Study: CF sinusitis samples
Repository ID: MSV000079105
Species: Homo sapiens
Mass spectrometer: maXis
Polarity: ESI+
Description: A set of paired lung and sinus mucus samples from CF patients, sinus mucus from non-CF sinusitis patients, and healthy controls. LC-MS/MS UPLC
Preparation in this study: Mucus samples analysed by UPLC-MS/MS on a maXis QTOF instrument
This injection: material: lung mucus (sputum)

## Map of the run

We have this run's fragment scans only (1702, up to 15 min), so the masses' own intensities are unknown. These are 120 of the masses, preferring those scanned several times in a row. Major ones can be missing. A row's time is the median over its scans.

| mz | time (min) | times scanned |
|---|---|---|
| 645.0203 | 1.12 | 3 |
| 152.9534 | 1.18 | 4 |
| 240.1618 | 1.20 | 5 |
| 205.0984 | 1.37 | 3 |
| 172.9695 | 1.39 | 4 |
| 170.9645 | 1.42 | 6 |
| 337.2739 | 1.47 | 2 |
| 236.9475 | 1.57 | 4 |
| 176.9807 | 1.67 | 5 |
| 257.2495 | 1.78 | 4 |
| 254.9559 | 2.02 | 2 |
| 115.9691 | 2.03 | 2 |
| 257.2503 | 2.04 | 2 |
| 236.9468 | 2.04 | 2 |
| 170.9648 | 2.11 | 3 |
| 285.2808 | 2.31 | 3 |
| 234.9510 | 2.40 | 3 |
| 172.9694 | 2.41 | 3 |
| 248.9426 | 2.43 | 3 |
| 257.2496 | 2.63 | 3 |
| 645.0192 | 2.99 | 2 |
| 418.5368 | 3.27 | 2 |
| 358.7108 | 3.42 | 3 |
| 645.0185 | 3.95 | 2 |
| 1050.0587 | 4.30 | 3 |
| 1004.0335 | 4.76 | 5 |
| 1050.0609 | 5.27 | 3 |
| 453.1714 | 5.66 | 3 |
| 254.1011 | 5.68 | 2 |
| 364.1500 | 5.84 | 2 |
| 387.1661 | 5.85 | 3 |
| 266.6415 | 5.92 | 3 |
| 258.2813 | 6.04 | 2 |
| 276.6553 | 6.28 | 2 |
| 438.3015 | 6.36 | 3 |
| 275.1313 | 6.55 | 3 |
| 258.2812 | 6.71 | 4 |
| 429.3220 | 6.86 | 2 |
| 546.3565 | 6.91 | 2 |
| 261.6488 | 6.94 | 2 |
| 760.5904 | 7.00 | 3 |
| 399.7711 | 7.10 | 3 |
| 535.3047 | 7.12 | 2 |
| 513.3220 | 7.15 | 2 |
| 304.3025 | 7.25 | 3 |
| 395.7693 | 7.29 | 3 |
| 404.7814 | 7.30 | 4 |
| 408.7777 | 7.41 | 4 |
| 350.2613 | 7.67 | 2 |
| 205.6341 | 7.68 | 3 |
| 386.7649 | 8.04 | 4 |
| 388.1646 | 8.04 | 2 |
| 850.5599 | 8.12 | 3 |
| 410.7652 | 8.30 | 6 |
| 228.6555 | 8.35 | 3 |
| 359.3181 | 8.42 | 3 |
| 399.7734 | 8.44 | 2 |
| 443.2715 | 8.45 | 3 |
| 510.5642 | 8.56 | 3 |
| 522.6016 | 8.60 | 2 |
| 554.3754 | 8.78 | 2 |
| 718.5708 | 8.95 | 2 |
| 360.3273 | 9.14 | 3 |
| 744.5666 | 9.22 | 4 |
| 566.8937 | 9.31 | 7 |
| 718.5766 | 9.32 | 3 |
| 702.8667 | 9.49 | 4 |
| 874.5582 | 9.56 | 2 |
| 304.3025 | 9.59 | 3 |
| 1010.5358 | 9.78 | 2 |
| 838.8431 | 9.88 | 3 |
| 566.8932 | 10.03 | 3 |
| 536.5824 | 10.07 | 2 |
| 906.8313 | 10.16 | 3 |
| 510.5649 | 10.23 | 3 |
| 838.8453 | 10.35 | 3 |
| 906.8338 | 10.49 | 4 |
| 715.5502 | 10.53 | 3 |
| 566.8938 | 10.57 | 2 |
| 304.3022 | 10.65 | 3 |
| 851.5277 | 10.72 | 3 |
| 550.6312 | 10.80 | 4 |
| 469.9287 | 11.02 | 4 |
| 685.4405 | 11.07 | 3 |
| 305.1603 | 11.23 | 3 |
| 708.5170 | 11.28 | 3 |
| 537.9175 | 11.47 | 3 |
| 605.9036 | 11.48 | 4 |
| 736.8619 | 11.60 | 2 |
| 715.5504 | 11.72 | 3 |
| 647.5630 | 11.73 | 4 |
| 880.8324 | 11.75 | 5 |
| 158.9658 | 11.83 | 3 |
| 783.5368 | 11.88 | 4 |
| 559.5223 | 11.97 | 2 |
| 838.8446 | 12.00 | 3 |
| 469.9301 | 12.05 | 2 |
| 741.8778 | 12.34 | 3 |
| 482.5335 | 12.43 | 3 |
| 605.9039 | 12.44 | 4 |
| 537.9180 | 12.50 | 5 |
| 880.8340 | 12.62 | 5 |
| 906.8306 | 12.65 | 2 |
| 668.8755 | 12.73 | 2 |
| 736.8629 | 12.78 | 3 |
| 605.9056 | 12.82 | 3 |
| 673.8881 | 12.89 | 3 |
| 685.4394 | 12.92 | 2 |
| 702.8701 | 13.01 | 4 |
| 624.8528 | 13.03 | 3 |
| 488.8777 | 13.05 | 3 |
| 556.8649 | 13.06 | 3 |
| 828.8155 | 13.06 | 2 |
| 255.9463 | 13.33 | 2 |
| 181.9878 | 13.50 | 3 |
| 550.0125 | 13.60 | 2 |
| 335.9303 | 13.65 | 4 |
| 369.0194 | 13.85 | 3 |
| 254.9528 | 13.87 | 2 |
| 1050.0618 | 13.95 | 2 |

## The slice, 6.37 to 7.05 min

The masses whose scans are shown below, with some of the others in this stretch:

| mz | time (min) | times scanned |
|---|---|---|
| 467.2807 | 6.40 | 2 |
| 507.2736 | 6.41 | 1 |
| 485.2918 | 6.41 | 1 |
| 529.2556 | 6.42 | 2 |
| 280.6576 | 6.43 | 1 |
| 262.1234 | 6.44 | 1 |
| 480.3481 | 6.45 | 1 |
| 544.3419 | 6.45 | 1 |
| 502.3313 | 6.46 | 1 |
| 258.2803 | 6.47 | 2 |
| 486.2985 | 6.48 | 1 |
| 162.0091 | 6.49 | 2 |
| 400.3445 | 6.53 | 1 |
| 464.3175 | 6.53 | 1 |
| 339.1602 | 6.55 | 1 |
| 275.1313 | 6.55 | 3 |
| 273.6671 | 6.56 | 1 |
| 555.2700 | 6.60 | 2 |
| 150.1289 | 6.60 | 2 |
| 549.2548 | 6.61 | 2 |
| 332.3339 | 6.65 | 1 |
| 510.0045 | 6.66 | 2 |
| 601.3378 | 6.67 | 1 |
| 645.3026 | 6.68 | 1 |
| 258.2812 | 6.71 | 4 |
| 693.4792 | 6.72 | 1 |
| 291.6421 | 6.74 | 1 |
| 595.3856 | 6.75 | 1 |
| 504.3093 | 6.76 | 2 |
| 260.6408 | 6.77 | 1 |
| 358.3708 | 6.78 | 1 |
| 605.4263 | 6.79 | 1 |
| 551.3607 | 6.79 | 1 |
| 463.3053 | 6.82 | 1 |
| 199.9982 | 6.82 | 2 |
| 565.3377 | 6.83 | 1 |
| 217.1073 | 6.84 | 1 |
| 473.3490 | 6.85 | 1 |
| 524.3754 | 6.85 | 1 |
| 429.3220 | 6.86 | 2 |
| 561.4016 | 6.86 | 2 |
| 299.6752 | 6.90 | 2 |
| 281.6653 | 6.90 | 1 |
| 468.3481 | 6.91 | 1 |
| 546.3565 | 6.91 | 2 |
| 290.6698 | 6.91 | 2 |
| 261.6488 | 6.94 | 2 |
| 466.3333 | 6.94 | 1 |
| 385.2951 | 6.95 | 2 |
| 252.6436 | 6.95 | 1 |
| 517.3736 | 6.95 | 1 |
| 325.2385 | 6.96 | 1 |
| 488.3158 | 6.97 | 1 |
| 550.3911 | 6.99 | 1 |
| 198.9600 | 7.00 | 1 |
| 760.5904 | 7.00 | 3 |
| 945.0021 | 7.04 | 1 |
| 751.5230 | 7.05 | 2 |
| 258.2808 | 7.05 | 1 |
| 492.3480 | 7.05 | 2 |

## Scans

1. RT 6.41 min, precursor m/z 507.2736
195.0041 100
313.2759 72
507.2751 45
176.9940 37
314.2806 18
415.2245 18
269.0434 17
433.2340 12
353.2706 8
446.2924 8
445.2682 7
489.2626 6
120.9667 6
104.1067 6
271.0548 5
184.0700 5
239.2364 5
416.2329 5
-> Probably LPG 16:0, C22H45O9P, as [M+Na]+.
Annotated peaks: 507.2751 C22H45NaO9P+ precursor; 489.2626 C22H43NaO8P+ loss of H2O; 433.2340 C19H39NaO7P+ loss of C3H6O2; 353.2706 C21H37O4+; 313.2759 C19H37O3+; 195.0041 C3H9NaO6P+; 176.9940 C3H7NaO5P+

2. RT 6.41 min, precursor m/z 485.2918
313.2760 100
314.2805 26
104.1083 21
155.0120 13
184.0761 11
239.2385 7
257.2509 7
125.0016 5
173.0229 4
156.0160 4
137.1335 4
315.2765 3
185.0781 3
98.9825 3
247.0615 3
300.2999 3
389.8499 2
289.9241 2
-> Appears at about the same time as scan 1, and the two masses fit one molecule, C22H45O9P, as [M+Na]+ there and [M+H]+ here. Probably LPG 16:0, C22H45O9P, as [M+H]+. Another ion of the same compound would help confirm this.
Annotated peaks: 313.2760 C19H37O3+; 239.2385 C16H31O+; 155.0120 C3H8O5P+

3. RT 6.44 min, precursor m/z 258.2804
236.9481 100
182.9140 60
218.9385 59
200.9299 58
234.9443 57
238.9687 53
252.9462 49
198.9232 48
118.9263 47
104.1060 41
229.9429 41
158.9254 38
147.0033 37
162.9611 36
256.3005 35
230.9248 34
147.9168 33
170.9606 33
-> Best ion formula, uncertain: C16H36NO+. This scan alone may not settle the call. Much of the strong signal is not assigned to this ion.

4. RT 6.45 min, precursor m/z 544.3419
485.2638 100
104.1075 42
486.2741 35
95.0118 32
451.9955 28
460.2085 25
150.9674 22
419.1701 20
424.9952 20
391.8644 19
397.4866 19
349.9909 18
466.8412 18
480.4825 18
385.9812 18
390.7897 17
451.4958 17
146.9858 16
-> Ion C26H52NNaO7P+, likely [M+Na]+ of C26H52NO7P; structure open. Much of the strong signal is not assigned to this ion.

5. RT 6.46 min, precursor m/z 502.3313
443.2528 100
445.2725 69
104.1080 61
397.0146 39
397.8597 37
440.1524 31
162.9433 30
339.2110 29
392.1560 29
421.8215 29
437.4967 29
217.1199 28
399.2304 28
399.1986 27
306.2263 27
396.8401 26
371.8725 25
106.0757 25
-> Composition C24H50NNaO6P+; not identified further. Another ion of the same compound would help confirm this. Much of the strong signal is not assigned to this ion.

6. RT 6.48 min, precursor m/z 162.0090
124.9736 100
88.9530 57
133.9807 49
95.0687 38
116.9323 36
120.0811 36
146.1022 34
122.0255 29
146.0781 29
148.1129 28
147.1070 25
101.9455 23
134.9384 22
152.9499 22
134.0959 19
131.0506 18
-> Unassigned.

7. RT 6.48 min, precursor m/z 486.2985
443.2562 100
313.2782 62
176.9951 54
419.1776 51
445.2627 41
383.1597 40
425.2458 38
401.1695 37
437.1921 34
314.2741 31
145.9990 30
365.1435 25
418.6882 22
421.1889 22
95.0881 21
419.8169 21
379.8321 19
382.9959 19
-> Best ion formula, uncertain: C23H46NNaO6P+. Much of the strong signal is not assigned to this ion.

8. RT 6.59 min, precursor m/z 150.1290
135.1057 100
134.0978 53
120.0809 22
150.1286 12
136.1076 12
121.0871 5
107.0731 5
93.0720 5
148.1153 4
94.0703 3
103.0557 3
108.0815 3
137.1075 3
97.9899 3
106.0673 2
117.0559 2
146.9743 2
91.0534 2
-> Best ion formula, uncertain: C10H16N+. This spectrum alone may not be enough to confirm it.
Annotated peaks: 150.1286 C10H16N+ precursor; 135.1057 C9H13N+•; 134.0978 C9H12N+ loss of CH4; 120.0809 C8H10N+ loss of C2H6

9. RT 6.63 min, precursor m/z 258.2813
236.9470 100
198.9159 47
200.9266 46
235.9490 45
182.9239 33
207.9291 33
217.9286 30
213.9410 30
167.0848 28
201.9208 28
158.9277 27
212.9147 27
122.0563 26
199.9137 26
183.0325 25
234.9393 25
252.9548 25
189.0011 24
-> Best ion formula, uncertain: C16H36NO+. Much of the strong signal is not assigned to this ion.

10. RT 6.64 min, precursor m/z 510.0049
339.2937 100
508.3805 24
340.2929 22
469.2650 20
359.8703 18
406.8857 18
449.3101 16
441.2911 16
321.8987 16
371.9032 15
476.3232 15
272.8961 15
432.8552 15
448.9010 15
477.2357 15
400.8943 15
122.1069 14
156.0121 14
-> Unassigned.

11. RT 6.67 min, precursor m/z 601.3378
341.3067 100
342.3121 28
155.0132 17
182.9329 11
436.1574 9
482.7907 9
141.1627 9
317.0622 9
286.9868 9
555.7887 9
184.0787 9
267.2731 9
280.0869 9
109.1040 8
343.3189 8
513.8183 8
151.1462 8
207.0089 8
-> Probably LPI 18:0, C27H53O12P, as [M+H]+.
Annotated peaks: 341.3067 C21H41O3+; 182.9329 C2O8P+

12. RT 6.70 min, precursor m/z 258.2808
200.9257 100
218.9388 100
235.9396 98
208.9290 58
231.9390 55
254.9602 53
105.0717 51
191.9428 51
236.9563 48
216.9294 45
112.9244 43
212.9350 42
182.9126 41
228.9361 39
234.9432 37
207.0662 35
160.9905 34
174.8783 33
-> Best ion formula, uncertain: C16H36NO+. Much of the strong signal is not assigned to this ion.

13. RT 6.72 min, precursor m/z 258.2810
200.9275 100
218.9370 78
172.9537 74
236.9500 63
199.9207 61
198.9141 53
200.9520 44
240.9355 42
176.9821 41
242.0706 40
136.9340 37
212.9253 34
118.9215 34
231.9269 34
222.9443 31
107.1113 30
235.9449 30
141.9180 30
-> Best ion formula, uncertain: C16H36NO+. Much of the strong signal is not assigned to this ion.

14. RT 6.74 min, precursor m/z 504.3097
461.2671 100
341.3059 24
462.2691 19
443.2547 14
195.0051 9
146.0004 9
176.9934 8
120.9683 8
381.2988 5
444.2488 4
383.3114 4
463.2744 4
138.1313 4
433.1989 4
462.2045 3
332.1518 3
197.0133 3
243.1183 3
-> C23H48NO7P, [M+Na]+: LPE 18:0 or an isomer (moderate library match). The spectrum gives chain length, not branching or attachment site. Belongs to lysophosphatidylethanolamine.
Annotated peaks: 461.2671 C21H43NaO7P+ loss of C2H5N; 443.2547 C21H41NaO6P+ loss of C2H7NO; 381.2988 C21H42NaO4+; 341.3059 C21H41O3+; 176.9934 C3H7NaO5P+; 146.0004 C4H5NO3P+; 120.9683 C2H2O4P+

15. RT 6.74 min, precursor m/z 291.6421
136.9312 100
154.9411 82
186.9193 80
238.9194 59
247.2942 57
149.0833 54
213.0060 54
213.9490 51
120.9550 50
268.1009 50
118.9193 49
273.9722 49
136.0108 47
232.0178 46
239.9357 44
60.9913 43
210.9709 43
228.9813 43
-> Likely inorganic or metal-containing ion.

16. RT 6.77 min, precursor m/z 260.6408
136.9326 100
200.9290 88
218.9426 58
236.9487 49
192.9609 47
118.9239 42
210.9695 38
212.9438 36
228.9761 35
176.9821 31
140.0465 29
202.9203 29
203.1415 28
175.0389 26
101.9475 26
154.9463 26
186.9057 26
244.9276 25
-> Likely inorganic or metal-containing ion.

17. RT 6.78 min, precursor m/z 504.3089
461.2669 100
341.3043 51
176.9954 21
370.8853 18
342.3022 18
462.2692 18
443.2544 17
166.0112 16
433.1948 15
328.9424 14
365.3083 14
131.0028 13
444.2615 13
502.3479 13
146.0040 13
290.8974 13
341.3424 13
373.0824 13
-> Probably LPE 18:0, C23H48NO7P, as [M+Na]+.

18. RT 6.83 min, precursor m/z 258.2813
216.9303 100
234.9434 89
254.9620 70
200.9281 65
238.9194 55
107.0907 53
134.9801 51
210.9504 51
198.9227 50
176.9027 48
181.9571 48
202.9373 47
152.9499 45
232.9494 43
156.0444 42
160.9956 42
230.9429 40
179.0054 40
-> Best ion formula, uncertain: C16H36NO+. Much of the strong signal is not assigned to this ion.

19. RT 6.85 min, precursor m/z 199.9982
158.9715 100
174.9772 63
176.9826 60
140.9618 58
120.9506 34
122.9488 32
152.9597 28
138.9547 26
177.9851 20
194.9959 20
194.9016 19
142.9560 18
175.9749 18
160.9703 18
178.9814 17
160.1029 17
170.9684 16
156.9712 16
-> Likely inorganic or metal-containing ion.

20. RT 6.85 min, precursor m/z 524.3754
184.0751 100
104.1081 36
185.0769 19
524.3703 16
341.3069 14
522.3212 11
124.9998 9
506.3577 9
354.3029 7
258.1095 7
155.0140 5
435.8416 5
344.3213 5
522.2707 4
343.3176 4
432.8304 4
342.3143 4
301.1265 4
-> LPC 18:0, C26H54NO7P, [M+H]+; lysophosphatidylcholine by its class-specific fragments. Branching and the place of the chain on the backbone are not determined.
Annotated peaks: 524.3703 C26H55NO7P+ precursor; 354.3029 C21H40NO3+; 341.3069 C21H41O3+; 184.0751 C5H15NO4P+; 124.9998 C2H6O4P+; 104.1081 C5H14NO+

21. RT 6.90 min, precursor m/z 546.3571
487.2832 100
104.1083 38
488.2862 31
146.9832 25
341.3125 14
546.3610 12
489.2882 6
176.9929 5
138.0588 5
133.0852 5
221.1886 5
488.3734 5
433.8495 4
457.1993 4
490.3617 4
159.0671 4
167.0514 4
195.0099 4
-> Comes out with scan 20, and together they fit one molecule, C26H54NO7P, as [M+H]+ there and [M+Na]+ here. Probably LPC 18:0, C26H54NO7P, as [M+Na]+. This scan alone may not settle the call.
Annotated peaks: 546.3610 C26H54NNaO7P+ precursor; 487.2832 C23H45NaO7P+ loss of C3H9N; 221.1886 C13H26NaO+; 176.9929 C3H7NaO5P+; 146.9832 C2H5NaO4P+; 104.1083 C5H14NO+

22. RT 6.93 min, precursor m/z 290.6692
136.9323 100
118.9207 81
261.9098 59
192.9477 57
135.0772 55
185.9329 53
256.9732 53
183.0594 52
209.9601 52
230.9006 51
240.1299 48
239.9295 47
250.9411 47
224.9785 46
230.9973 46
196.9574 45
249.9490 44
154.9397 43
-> Likely inorganic or metal-containing ion.

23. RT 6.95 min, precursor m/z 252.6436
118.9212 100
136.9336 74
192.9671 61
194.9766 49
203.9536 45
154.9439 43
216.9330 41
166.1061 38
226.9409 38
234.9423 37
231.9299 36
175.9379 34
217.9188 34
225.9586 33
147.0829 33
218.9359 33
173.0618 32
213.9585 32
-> Likely inorganic or metal-containing ion.

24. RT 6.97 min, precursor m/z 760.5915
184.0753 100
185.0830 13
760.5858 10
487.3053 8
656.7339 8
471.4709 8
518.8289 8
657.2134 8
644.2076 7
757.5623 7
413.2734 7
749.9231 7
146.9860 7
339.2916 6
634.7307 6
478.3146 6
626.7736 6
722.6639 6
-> Composition C42H83NO8P+; not identified further.

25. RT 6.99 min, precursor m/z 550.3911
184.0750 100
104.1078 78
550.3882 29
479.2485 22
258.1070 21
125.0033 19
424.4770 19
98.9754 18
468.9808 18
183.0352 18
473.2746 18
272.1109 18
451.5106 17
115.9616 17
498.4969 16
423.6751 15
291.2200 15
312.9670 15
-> Fragments are those of a lysophosphatidylcholine. Mass fits LPC 20:1, C28H56NO7P, as [M+H]+.
Annotated peaks: 550.3882 C28H57NO7P+ precursor; 291.2200 C18H29NO2+•; 184.0750 C5H15NO4P+; 104.1078 C5H14NO+

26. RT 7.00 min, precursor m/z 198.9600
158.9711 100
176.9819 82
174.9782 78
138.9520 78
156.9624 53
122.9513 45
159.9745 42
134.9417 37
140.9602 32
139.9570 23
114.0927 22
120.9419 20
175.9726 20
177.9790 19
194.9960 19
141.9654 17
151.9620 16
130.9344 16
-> Likely inorganic or metal-containing ion.

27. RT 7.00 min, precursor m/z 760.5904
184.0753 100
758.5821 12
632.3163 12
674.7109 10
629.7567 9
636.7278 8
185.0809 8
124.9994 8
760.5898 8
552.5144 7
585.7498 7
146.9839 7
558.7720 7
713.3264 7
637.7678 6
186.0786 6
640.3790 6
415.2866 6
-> Ion C42H83NO8P+, likely [M+H]+ of C42H82NO8P; structure open. Likely class: Glycerophospholipids.
Annotated peaks: 760.5898 C42H83NO8P+ precursor; 415.2866 C26H39O4+; 184.0753 C5H15NO4P+; 146.9839 C4H4O4P+

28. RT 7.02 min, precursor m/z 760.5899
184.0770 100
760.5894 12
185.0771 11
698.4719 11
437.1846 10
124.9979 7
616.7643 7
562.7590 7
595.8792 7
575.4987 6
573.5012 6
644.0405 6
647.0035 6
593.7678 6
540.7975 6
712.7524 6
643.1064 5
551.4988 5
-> [M+H]+ of PC 34:1, C42H82NO8P.
Annotated peaks: 760.5894 C42H83NO8P+ precursor; 573.5012 C34H70O4P+; 184.0770 C12H10NO+

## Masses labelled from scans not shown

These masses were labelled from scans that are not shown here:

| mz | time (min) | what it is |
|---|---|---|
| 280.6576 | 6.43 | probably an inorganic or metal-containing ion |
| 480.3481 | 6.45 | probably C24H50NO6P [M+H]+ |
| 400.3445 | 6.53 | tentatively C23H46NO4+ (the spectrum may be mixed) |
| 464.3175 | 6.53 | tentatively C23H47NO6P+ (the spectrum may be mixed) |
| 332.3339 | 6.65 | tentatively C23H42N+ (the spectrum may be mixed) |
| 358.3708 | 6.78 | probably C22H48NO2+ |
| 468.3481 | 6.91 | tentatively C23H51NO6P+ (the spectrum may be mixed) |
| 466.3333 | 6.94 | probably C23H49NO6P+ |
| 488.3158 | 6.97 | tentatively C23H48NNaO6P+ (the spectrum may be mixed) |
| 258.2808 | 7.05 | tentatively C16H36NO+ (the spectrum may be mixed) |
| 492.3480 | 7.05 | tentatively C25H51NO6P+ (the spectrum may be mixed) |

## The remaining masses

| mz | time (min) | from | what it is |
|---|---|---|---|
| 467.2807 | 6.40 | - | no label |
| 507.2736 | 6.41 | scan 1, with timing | probably [M+Na]+ of the molecule that gives 485.2918 (likely LPG 16:0) |
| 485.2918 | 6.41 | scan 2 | likely LPG 16:0, C22H45O9P [M+H]+ |
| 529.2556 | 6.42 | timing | probably [M+2Na-H]+ of the molecule that gives 485.2918 (likely LPG 16:0) |
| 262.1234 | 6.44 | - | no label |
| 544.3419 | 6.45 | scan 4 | probably C26H52NO7P [M+Na]+ (the spectrum may be mixed) |
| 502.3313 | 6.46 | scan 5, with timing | probably [M+Na]+ of the molecule that gives 480.3481 (C24H50NO6P) |
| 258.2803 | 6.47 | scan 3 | tentatively C16H36NO+ (the spectrum may be mixed) |
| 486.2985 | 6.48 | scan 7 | tentatively C23H46NNaO6P+ (the spectrum may be mixed) |
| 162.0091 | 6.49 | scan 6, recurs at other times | no label (perhaps background, or a peak's tail) |
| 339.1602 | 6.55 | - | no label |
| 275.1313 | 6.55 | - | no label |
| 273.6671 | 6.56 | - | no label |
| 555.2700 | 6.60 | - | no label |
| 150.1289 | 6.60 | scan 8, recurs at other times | tentatively C10H16N+ (perhaps background, or a peak's tail) |
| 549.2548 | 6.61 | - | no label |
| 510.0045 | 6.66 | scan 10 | no label |
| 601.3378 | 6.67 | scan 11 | likely LPI 18:0, C27H53O12P [M+H]+ |
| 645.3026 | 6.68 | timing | probably [M+2Na-H]+ of the molecule that gives 601.3378 (likely LPI 18:0) |
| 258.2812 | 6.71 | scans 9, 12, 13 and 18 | tentatively C16H36NO+ (the spectrum may be mixed) |
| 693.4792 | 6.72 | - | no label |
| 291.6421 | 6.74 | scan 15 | probably an inorganic or metal-containing ion |
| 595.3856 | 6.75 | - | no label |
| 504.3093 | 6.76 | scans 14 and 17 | likely LPE 18:0, C23H48NO7P [M+Na]+ |
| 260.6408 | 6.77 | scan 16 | probably an inorganic or metal-containing ion |
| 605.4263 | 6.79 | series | likely a PEG-type polymer or detergent, in a series 44.026 Da apart in neutral mass |
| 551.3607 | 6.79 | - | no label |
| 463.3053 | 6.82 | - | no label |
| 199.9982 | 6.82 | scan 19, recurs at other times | probably an inorganic or metal-containing ion (perhaps background, or a peak's tail) |
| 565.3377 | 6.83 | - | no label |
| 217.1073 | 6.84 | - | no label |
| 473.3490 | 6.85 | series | likely a PEG-type polymer or detergent, in a series 44.026 Da apart in neutral mass |
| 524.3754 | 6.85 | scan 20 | LPC 18:0, C26H54NO7P [M+H]+ |
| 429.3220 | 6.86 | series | likely a PEG-type polymer or detergent, in a series 44.026 Da apart in neutral mass |
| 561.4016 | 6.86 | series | likely a PEG-type polymer or detergent, in a series 44.026 Da apart in neutral mass |
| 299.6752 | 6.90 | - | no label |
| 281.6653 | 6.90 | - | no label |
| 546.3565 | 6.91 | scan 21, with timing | probably [M+Na]+ of the molecule that gives 524.3754 (LPC 18:0) |
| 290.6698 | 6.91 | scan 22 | probably an inorganic or metal-containing ion |
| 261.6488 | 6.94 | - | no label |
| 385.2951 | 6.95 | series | likely a PEG-type polymer or detergent, in a series 44.026 Da apart in neutral mass |
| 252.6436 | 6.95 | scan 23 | probably an inorganic or metal-containing ion |
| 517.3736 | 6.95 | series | likely a PEG-type polymer or detergent, in a series 44.026 Da apart in neutral mass |
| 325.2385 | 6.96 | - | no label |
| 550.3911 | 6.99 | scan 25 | LPC 20:1, C28H56NO7P [M+H]+ |
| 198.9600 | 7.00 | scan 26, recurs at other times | probably an inorganic or metal-containing ion (perhaps background, or a peak's tail) |
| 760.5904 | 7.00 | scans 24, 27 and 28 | PC 34:1, C42H82NO8P [M+H]+ |
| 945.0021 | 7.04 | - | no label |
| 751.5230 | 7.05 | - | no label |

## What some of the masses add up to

- At 6.41 min, 3 masses probably come from one molecule, likely LPG 16:0 (C22H45O9P): 485.2918 [M+H]+, 507.2736 [M+Na]+ and 529.2556 [M+2Na-H]+.
- At 6.45 min, 2 masses probably come from one molecule, C24H50NO6P: 480.3481 [M+H]+ and 502.3313 [M+Na]+.
- At 6.67 min, 2 masses probably come from one molecule, likely LPI 18:0 (C27H53O12P): 601.3378 [M+H]+ and 645.3026 [M+2Na-H]+.
- At 6.85 min, 2 masses probably come from one molecule, LPC 18:0 (C26H54NO7P): 524.3754 [M+H]+ and 546.3565 [M+Na]+.